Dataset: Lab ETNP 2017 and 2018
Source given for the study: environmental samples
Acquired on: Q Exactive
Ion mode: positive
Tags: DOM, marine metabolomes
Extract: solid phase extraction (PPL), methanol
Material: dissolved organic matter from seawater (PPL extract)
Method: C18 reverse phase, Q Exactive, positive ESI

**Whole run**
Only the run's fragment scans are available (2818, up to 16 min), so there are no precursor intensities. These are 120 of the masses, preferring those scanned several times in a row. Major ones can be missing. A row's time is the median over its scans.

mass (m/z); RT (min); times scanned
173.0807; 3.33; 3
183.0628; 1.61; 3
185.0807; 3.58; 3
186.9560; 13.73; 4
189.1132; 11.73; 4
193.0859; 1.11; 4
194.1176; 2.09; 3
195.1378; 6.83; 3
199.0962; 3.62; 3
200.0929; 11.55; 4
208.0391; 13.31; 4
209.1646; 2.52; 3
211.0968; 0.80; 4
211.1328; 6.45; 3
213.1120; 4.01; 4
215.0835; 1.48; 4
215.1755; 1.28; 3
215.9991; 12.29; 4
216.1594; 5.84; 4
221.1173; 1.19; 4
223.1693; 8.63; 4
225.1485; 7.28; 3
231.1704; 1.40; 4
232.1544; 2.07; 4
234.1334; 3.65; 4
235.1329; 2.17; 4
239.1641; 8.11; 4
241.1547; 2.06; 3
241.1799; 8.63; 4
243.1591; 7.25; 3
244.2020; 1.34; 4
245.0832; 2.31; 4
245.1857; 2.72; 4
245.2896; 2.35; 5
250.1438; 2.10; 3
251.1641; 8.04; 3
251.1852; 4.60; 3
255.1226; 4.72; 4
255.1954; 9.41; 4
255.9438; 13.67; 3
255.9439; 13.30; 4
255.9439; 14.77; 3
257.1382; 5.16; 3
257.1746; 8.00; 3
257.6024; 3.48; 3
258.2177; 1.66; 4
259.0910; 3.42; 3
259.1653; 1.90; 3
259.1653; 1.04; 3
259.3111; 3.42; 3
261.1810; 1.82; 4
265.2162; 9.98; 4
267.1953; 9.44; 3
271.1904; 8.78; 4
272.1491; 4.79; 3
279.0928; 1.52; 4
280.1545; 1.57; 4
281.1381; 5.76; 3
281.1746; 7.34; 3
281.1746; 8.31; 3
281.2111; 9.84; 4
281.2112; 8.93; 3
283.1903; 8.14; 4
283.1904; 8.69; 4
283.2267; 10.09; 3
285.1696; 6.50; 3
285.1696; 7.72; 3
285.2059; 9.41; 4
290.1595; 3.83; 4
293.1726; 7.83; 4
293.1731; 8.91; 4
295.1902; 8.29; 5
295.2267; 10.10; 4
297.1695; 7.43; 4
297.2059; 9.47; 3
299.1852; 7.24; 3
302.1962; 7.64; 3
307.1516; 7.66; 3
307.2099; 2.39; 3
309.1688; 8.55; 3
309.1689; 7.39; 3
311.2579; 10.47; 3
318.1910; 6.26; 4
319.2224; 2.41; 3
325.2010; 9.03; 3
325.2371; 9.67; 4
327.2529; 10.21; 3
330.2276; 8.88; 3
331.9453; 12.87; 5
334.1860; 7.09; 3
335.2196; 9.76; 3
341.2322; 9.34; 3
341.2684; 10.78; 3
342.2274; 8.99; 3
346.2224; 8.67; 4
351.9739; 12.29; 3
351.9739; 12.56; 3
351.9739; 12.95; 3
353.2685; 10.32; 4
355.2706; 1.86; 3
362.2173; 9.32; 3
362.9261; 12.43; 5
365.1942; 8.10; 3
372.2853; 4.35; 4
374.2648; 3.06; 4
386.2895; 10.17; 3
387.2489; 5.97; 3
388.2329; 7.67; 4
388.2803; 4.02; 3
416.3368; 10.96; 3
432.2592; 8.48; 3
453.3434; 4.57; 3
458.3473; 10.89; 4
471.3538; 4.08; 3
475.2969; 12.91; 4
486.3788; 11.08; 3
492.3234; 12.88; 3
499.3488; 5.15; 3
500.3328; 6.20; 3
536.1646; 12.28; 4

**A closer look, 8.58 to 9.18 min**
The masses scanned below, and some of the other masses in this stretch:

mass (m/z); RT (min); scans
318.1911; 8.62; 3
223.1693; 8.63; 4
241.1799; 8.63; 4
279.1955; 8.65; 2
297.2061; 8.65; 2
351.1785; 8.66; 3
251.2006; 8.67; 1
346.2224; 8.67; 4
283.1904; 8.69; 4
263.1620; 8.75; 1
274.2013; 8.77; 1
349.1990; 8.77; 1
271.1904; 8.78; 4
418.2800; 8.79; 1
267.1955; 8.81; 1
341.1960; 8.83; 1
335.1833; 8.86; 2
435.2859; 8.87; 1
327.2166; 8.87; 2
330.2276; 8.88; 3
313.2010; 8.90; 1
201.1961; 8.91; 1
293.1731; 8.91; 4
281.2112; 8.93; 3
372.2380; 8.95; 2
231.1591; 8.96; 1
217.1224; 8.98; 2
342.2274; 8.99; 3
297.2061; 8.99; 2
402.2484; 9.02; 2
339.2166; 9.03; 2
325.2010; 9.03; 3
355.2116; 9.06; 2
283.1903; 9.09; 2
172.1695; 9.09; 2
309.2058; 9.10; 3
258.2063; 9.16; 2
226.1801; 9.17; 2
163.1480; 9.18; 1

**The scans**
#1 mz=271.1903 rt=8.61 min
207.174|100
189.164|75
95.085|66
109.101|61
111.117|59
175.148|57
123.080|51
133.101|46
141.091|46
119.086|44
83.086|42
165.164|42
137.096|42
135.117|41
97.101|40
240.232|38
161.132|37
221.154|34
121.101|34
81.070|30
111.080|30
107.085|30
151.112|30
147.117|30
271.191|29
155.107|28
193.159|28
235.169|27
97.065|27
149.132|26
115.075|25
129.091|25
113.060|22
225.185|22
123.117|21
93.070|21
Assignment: Ion C15H27O4+, likely [M+H]+ of C15H26O4; structure open. (p = 0.86).
Fragment ions:
- 81.070 C6H9+
- 83.086 C6H11+
- 93.070 C7H9+
- 95.085 C7H11+
- 97.065 C6H9O+
- 97.101 C7H13+
- 107.085 C8H11+
- 109.101 C8H13+
- 111.080 C7H11O+
- 111.117 C8H15+
- 113.060 C6H9O2+
- 115.075 C6H11O2+
- 119.086 C9H11+
- 123.117 C9H15+
- 129.091 C7H13O2+
- 133.101 C10H13+
- 135.117 C10H15+
- 141.091 C8H13O2+
- 147.117 C11H15+
- 149.132 C11H17+
- 151.112 C10H15O+
- 155.107 C9H15O2+
- 161.132 C12H17+
- 165.164 C12H21+
- 175.148 C13H19+
- 189.164 C14H21+
- 193.159 C13H21O+ loss of C2H6O3
- 207.174 C14H23O+ loss of CH2O2 + H2O
- 221.154 C14H21O2+
- 225.185 C14H25O2+ loss of CH2O2
- 235.169 C15H23O2+ loss of 2 H2O
- 271.191 precursor

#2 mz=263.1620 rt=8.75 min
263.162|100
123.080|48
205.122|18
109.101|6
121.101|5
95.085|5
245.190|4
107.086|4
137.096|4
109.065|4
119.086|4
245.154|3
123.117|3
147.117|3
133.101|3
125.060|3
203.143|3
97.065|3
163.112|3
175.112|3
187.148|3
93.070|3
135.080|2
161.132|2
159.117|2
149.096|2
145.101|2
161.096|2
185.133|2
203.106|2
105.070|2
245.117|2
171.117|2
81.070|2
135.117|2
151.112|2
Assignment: Ion C14H24NaO3+, likely [M+Na]+ of C14H24O3; structure open. This ion alone may not settle the call. (p = 0.79).
Fragment ions:
- 81.070 C6H9+
- 93.070 C7H9+
- 95.085 C7H11+
- 97.065 C6H9O+
- 105.070 C8H9+
- 107.086 C8H11+
- 109.065 C7H9O+
- 109.101 C8H13+
- 119.086 C9H11+
- 123.117 C9H15+
- 125.060 C7H9O2+
- 133.101 C10H13+
- 135.080 C9H11O+
- 145.101 C11H13+
- 147.117 C11H15+
- 149.096 C10H13O+
- 159.117 C12H15+
- 161.096 C11H13O+
- 161.132 C12H17+
- 163.112 C11H15O+
- 171.117 C13H15+
- 175.112 C12H15O+
- 185.133 C14H17+
- 187.148 C14H19+
- 203.143 C14H19O+
- 263.162 precursor

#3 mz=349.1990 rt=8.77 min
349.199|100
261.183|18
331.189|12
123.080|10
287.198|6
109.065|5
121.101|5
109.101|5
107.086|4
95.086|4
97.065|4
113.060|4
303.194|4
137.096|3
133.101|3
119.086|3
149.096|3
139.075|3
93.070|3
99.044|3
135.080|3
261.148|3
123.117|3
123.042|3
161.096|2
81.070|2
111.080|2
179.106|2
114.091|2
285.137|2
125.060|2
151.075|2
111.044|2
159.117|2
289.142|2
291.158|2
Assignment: Ion C18H30NaO5+, likely [M+Na]+ of C18H30O5; structure open. (p = 0.70).
Fragment ions:
- 81.070 C6H9+
- 93.070 C7H9+
- 95.086 C7H11+
- 97.065 C6H9O+
- 99.044 C5H7O2+
- 107.086 C8H11+
- 109.065 C7H9O+
- 109.101 C8H13+
- 111.044 C6H7O2+
- 111.080 C7H11O+
- 113.060 C6H9O2+
- 119.086 C9H11+
- 123.042 C5H8NaO2+
- 123.117 C9H15+
- 125.060 C7H9O2+
- 133.101 C10H13+
- 135.080 C9H11O+
- 139.075 C8H11O2+
- 149.096 C10H13O+
- 151.075 C9H11O2+
- 159.117 C12H15+
- 161.096 C11H13O+
- 179.106 C11H15O2+
- 261.148 C16H21O3+
- 261.183 C15H26NaO2+ loss of C3H4O3
- 287.198 C17H28NaO2+ loss of CH2O3
- 303.194 C17H28NaO3+ loss of CH2O2
- 349.199 precursor

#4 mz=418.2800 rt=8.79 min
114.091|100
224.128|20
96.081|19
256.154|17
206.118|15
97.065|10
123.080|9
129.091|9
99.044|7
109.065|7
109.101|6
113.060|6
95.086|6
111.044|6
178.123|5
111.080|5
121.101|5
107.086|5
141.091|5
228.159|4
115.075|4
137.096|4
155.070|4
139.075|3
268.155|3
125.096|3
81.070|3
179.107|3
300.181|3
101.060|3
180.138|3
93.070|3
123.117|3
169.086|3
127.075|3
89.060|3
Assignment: Ion C21H40NO7+, likely [M+H]+ of C21H39NO7; structure open. (p = 0.93).
Fragment ions:
- 95.086 C7H11+
- 96.081 C6H10N+
- 97.065 C6H9O+
- 99.044 C5H7O2+
- 107.086 C8H11+
- 109.065 C7H9O+
- 109.101 C8H13+
- 111.044 C6H7O2+
- 111.080 C7H11O+
- 113.060 C6H9O2+
- 114.091 C6H12NO+
- 115.075 C6H11O2+
- 129.091 C7H13O2+
- 141.091 C8H13O2+
- 178.123 C11H16NO+
- 206.118 C12H16NO2+
- 224.128 C12H18NO3+
- 228.159 C12H22NO3+
- 256.154 C13H22NO4+

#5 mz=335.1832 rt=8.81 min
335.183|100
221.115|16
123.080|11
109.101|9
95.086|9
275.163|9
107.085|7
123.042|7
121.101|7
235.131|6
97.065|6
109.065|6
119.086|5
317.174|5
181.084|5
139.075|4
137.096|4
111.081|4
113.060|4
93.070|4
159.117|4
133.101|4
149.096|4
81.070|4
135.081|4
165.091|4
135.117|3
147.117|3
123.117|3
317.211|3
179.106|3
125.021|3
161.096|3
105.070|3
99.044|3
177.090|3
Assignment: Ion C17H28NaO5+, likely [M+Na]+ of C17H28O5; structure open. (p = 0.84).
Fragment ions:
- 81.070 C6H9+
- 93.070 C7H9+
- 95.086 C7H11+
- 97.065 C6H9O+
- 99.044 C5H7O2+
- 105.070 C8H9+
- 107.085 C8H11+
- 109.065 C7H9O+
- 109.101 C8H13+
- 111.081 C7H11O+
- 113.060 C6H9O2+
- 119.086 C9H11+
- 123.042 C5H8NaO2+
- 123.117 C9H15+
- 125.021 C4H6NaO3+
- 133.101 C10H13+
- 135.081 C9H11O+
- 135.117 C10H15+
- 139.075 C8H11O2+
- 147.117 C11H15+
- 149.096 C10H13O+
- 159.117 C12H15+
- 161.096 C11H13O+
- 165.091 C10H13O2+
- 177.090 C11H13O2+
- 179.106 C11H15O2+
- 181.084 C8H14NaO3+
- 221.115 C11H18NaO3+
- 235.131 C12H20NaO3+
- 275.163 C15H24NaO3+ loss of C2H4O2
- 335.183 precursor

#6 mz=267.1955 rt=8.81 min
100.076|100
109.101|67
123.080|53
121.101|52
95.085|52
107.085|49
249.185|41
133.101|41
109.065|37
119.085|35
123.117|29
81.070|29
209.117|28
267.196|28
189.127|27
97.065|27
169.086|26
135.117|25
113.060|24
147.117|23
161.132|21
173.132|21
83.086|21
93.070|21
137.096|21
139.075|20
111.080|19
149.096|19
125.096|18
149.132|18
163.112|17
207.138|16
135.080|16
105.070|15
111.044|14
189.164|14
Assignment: Ion formula C16H27O3+; adduct and structure open. (p = 1.00).
Fragment ions:
- 81.070 C6H9+
- 83.086 C6H11+
- 93.070 C7H9+
- 95.085 C7H11+
- 97.065 C6H9O+
- 105.070 C8H9+
- 107.085 C8H11+
- 109.065 C7H9O+
- 109.101 C8H13+
- 111.044 C6H7O2+
- 111.080 C7H11O+
- 113.060 C6H9O2+
- 119.085 C9H11+
- 123.117 C9H15+
- 125.096 C8H13O+
- 133.101 C10H13+
- 135.080 C9H11O+
- 135.117 C10H15+
- 139.075 C8H11O2+
- 147.117 C11H15+
- 149.096 C10H13O+
- 149.132 C11H17+
- 161.132 C12H17+
- 163.112 C11H15O+
- 169.086 C9H13O3+ loss of C7H14
- 173.132 C13H17+
- 189.127 C13H17O+
- 189.164 C14H21+ loss of C2H6O3
- 207.138 C13H19O2+ loss of C3H8O
- 209.117 C12H17O3+ loss of C4H10
- 249.185 C16H25O2+ loss of H2O
- 267.196 precursor

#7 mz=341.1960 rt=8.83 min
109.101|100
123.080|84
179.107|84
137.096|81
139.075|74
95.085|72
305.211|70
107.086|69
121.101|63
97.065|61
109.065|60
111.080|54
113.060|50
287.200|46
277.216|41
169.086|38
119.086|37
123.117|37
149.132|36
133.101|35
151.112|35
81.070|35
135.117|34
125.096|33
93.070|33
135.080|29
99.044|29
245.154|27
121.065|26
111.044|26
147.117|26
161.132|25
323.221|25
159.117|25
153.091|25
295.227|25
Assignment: Best ion formula, uncertain: C18H29O6+. (p = 0.78).
Fragment ions:
- 81.070 C6H9+
- 93.070 C7H9+
- 95.085 C7H11+
- 97.065 C6H9O+
- 99.044 C5H7O2+
- 107.086 C8H11+
- 109.065 C7H9O+
- 109.101 C8H13+
- 111.044 C6H7O2+
- 111.080 C7H11O+
- 113.060 C6H9O2+
- 119.086 C9H11+
- 121.065 C8H9O+
- 123.117 C9H15+
- 125.096 C8H13O+
- 133.101 C10H13+
- 135.080 C9H11O+
- 135.117 C10H15+
- 139.075 C8H11O2+
- 147.117 C11H15+
- 149.132 C11H17+
- 151.112 C10H15O+
- 153.091 C9H13O2+
- 159.117 C12H15+
- 161.132 C12H17+
- 169.086 C9H13O3+
- 179.107 C11H15O2+
- 245.154 C16H21O2+

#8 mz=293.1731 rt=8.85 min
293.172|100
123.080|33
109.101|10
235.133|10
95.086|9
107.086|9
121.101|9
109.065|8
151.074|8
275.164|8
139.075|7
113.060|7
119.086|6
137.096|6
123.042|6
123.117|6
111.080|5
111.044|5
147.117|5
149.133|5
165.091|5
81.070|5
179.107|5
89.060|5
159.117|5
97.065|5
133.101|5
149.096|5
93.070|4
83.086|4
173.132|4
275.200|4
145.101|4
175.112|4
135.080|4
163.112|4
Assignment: Best ion formula, uncertain: C15H26NaO4+. This ion alone may not settle the call. (p = 0.61).
Fragment ions:
- 81.070 C6H9+
- 83.086 C6H11+
- 93.070 C7H9+
- 95.086 C7H11+
- 97.065 C6H9O+
- 107.086 C8H11+
- 109.065 C7H9O+
- 109.101 C8H13+
- 111.044 C6H7O2+
- 111.080 C7H11O+
- 113.060 C6H9O2+
- 119.086 C9H11+
- 123.042 C5H8NaO2+
- 123.117 C9H15+
- 133.101 C10H13+
- 135.080 C9H11O+
- 139.075 C8H11O2+
- 145.101 C11H13+
- 147.117 C11H15+
- 149.096 C10H13O+
- 149.133 C11H17+
- 151.074 C7H12NaO2+
- 159.117 C12H15+
- 163.112 C11H15O+
- 165.091 C10H13O2+
- 173.132 C13H17+
- 175.112 C12H15O+
- 179.107 C11H15O2+
- 293.172 precursor

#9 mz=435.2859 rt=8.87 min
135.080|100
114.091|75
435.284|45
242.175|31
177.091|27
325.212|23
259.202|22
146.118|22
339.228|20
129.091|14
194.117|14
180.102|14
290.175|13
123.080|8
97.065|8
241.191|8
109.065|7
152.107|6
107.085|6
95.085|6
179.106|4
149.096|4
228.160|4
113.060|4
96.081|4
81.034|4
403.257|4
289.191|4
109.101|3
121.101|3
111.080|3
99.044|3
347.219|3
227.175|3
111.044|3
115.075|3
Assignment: Small ions: 152.107 C9H14NO+, 146.118 C7H16NO2+, 135.080 C9H11O+, 129.091 C7H13O2+, 114.091 C6H12NO+, 109.065 C7H9O+, 107.085 C8H11+, 97.065 C6H9O+, 95.085 C7H11+. Formula candidates: C24H39N2O5+, score 0.32.

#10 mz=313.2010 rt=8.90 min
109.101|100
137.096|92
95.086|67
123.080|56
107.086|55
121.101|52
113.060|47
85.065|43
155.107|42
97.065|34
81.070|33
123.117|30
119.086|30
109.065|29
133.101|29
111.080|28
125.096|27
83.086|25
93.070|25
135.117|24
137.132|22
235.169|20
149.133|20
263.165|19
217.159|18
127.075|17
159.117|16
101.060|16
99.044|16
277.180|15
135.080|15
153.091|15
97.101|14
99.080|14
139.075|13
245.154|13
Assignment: Appears at about the same time as scan 5, and the two masses fit one molecule, C17H28O5, as [M+Na]+ there and [M+H]+ here. So this ion is probably C17H29O5+.
Fragment ions:
- 81.070 C6H9+
- 83.086 C6H11+
- 85.065 C5H9O+
- 93.070 C7H9+
- 95.086 C7H11+
- 97.065 C6H9O+
- 97.101 C7H13+
- 99.044 C5H7O2+
- 99.080 C6H11O+
- 101.060 C5H9O2+
- 107.086 C8H11+
- 109.065 C7H9O+
- 109.101 C8H13+
- 111.080 C7H11O+
- 113.060 C6H9O2+
- 119.086 C9H11+
- 123.117 C9H15+
- 125.096 C8H13O+
- 127.075 C7H11O2+
- 133.101 C10H13+
- 135.080 C9H11O+
- 135.117 C10H15+
- 137.132 C10H17+
- 139.075 C8H11O2+
- 149.133 C11H17+
- 153.091 C9H13O2+
- 155.107 C9H15O2+
- 159.117 C12H15+
- 217.159 C15H21O+
- 235.169 C15H23O2+ loss of C2H6O3
- 245.154 C16H21O2+
- 263.165 C16H23O3+
- 277.180 C17H25O3+ loss of 2 H2O

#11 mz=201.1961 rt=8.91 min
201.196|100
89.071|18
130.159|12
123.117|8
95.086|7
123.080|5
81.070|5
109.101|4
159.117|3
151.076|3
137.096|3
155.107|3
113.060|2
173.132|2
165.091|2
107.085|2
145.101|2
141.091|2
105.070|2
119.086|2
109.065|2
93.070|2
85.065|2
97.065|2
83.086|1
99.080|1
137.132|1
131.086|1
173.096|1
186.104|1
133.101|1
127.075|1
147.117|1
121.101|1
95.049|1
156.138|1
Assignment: Ion C11H25N2O+, likely [M+H]+ of C11H24N2O; structure open. A better scan would help confirm this. (p = 0.82).
Fragment ions:
- 81.070 C6H9+
- 83.086 C6H11+
- 85.065 C5H9O+
- 89.071 C3H9N2O+
- 93.070 C7H9+
- 95.049 C6H7O+
- 95.086 C7H11+
- 97.065 C6H9O+
- 99.080 C6H11O+
- 105.070 C8H9+
- 107.085 C8H11+
- 109.065 C7H9O+
- 109.101 C8H13+
- 123.117 C9H15+
- 130.159 C8H20N+ loss of C3H5NO
- 137.132 C10H17+
- 156.138 C9H18NO+ loss of C2H7N
- 201.196 precursor

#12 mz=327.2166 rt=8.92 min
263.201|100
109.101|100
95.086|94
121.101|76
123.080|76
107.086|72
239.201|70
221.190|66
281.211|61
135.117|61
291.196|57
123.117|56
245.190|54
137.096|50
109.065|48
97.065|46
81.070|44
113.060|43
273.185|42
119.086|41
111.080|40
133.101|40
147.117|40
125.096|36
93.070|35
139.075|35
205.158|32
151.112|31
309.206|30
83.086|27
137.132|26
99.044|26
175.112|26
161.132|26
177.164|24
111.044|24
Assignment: Ion formula C18H31O5+; adduct and structure open. (p = 1.00).
Fragment ions:
- 81.070 C6H9+
- 83.086 C6H11+
- 93.070 C7H9+
- 95.086 C7H11+
- 97.065 C6H9O+
- 99.044 C5H7O2+
- 107.086 C8H11+
- 109.065 C7H9O+
- 109.101 C8H13+
- 111.044 C6H7O2+
- 111.080 C7H11O+
- 113.060 C6H9O2+
- 119.086 C9H11+
- 123.117 C9H15+
- 125.096 C8H13O+
- 133.101 C10H13+
- 135.117 C10H15+
- 137.132 C10H17+
- 139.075 C8H11O2+
- 147.117 C11H15+
- 151.112 C10H15O+
- 161.132 C12H17+
- 175.112 C12H15O+
- 177.164 C13H21+
- 205.158 C14H21O+
- 221.190 C15H25O+
- 239.201 C15H27O2+ loss of C3H4O3
- 245.190 C17H25O+
- 263.201 C17H27O2+ loss of CH2O2 + H2O
- 273.185 C18H25O2+ loss of 3 H2O
- 281.211 C17H29O3+ loss of CH2O2
- 291.196 C18H27O3+ loss of 2 H2O
- 309.206 C18H29O4+ loss of H2O

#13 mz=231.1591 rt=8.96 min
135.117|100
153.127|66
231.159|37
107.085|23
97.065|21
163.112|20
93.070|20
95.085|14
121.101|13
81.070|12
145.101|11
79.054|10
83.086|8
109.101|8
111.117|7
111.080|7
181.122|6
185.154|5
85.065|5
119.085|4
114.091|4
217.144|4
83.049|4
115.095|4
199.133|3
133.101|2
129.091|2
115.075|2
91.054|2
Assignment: Tentatively 11-methoxy-11-oxoundecanoic acid, COC(=O)CCCCCCCCCC(=O)O or a related isomer (C12H22O4, [M+H]+). (p = 0.51).
Fragment ions:
- 79.054 C6H7+
- 81.070 C6H9+
- 83.086 C6H11+
- 85.065 C5H9O+
- 93.070 C7H9+
- 95.085 C7H11+
- 97.065 C6H9O+
- 107.085 C8H11+
- 109.101 C8H13+
- 111.080 C7H11O+
- 111.117 C8H15+
- 119.085 C9H11+
- 135.117 C10H15+
- 145.101 C11H13+
- 153.127 C10H17O+ loss of C2H6O3
- 163.112 C11H15O+
- 181.122 C11H17O2+
- 185.154 C11H21O2+ loss of CH2O2
- 231.159 precursor
Chance of each structure for C12H22O4 [M+H]+:
- 11-methoxy-11-oxoundecanoic acid, COC(=O)CCCCCCCCCC(=O)O 11%
- Dodecanedioic acid, O=C(O)CCCCCCCCCCC(=O)O 11%
- none of these 78%

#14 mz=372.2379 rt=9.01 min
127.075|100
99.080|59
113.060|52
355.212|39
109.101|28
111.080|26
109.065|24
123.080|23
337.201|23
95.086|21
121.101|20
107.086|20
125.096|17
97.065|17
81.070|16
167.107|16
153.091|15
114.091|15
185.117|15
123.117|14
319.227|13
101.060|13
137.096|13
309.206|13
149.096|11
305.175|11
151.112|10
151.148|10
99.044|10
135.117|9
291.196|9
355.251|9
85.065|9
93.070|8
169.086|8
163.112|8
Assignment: Ion formula C19H34NO6+; adduct and structure open. (p = 0.98).
Fragment ions:
- 81.070 C6H9+
- 85.065 C5H9O+
- 93.070 C7H9+
- 95.086 C7H11+
- 97.065 C6H9O+
- 99.044 C5H7O2+
- 99.080 C6H11O+
- 101.060 C5H9O2+
- 107.086 C8H11+
- 109.065 C7H9O+
- 109.101 C8H13+
- 111.080 C7H11O+
- 113.060 C6H9O2+
- 123.117 C9H15+
- 125.096 C8H13O+
- 127.075 C7H11O2+
- 135.117 C10H15+
- 149.096 C10H13O+
- 151.112 C10H15O+
- 151.148 C11H19+
- 153.091 C9H13O2+
- 163.112 C11H15O+
- 167.107 C10H15O2+
- 169.086 C9H13O3+
- 185.117 C10H17O3+
- 291.196 C18H27O3+
- 305.175 C18H25O4+
- 309.206 C18H29O4+ loss of CH5NO2
- 337.201 C19H29O5+ loss of H2O + NH3
- 355.212 C19H31O6+ loss of NH3

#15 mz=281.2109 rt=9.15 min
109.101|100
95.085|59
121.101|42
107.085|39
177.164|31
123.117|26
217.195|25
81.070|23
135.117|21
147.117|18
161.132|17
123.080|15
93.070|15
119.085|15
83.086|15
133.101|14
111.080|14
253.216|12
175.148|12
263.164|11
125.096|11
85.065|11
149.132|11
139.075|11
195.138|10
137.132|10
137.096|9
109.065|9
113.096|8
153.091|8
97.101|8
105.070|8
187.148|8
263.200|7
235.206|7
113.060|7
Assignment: Ion formula C17H29O3+; adduct and structure open. (p = 0.99).
Fragment ions:
- 81.070 C6H9+
- 83.086 C6H11+
- 85.065 C5H9O+
- 93.070 C7H9+
- 95.085 C7H11+
- 97.101 C7H13+
- 105.070 C8H9+
- 107.085 C8H11+
- 109.065 C7H9O+
- 109.101 C8H13+
- 111.080 C7H11O+
- 113.060 C6H9O2+
- 113.096 C7H13O+
- 119.085 C9H11+
- 123.117 C9H15+
- 125.096 C8H13O+
- 133.101 C10H13+
- 135.117 C10H15+
- 137.132 C10H17+
- 139.075 C8H11O2+
- 147.117 C11H15+
- 149.132 C11H17+
- 153.091 C9H13O2+
- 161.132 C12H17+
- 175.148 C13H19+
- 177.164 C13H21+
- 187.148 C14H19+
- 195.138 C12H19O2+ loss of C5H10O
- 217.195 C16H25+ loss of CH2O2 + H2O
- 235.206 C16H27O+ loss of CH2O2
- 253.216 C16H29O2+ loss of CO
- 263.200 C17H27O2+ loss of H2O

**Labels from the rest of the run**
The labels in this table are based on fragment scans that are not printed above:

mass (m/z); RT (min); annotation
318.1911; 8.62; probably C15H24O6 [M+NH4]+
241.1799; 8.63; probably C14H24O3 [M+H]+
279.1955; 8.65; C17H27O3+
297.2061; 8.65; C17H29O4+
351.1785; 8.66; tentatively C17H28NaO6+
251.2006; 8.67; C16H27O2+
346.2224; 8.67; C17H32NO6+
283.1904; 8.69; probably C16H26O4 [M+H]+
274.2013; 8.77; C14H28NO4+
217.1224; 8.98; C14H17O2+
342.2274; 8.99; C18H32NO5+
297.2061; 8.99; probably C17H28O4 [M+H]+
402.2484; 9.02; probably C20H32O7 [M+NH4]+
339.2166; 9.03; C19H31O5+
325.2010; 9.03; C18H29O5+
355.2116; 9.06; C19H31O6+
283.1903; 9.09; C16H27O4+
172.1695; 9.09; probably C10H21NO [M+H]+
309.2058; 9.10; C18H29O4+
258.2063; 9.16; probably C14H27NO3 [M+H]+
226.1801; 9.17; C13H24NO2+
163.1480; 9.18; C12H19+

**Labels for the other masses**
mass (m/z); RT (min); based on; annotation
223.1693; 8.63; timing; probably [M+H-H2O]+ of the molecule that gives 241.1799 (C14H24O3)
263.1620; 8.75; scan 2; probably C14H24O3 [M+Na]+
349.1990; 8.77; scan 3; probably C18H30O5 [M+Na]+
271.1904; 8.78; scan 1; probably C15H26O4 [M+H]+
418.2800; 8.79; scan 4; probably C21H39NO7 [M+H]+
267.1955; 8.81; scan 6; C16H27O3+
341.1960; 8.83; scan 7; tentatively C18H29O6+
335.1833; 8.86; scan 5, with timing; probably [M+Na]+ of the molecule that gives 313.2010 (C17H28O5)
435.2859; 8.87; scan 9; unknown
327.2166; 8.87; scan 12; C18H31O5+
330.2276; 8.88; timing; probably [M+NH4]+ of the molecule that gives 313.2010 (C17H28O5)
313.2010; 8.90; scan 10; probably C17H28O5 [M+H]+
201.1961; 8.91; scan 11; probably C11H24N2O [M+H]+
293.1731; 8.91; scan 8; tentatively C15H26NaO4+
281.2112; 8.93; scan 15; C17H29O3+
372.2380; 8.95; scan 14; C19H34NO6+
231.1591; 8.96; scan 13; tentatively 11-methoxy-11-oxoundecanoic acid or an isomer, C12H22O4 [M+H]+

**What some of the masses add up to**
- At 8.63 min, 2 masses probably come from one molecule, C14H24O3: 241.1799 [M+H]+ and 223.1693 [M+H-H2O]+.
- At 8.90 min, 3 masses probably come from one molecule, C17H28O5: 313.2010 [M+H]+, 335.1833 [M+Na]+ and 330.2276 [M+NH4]+.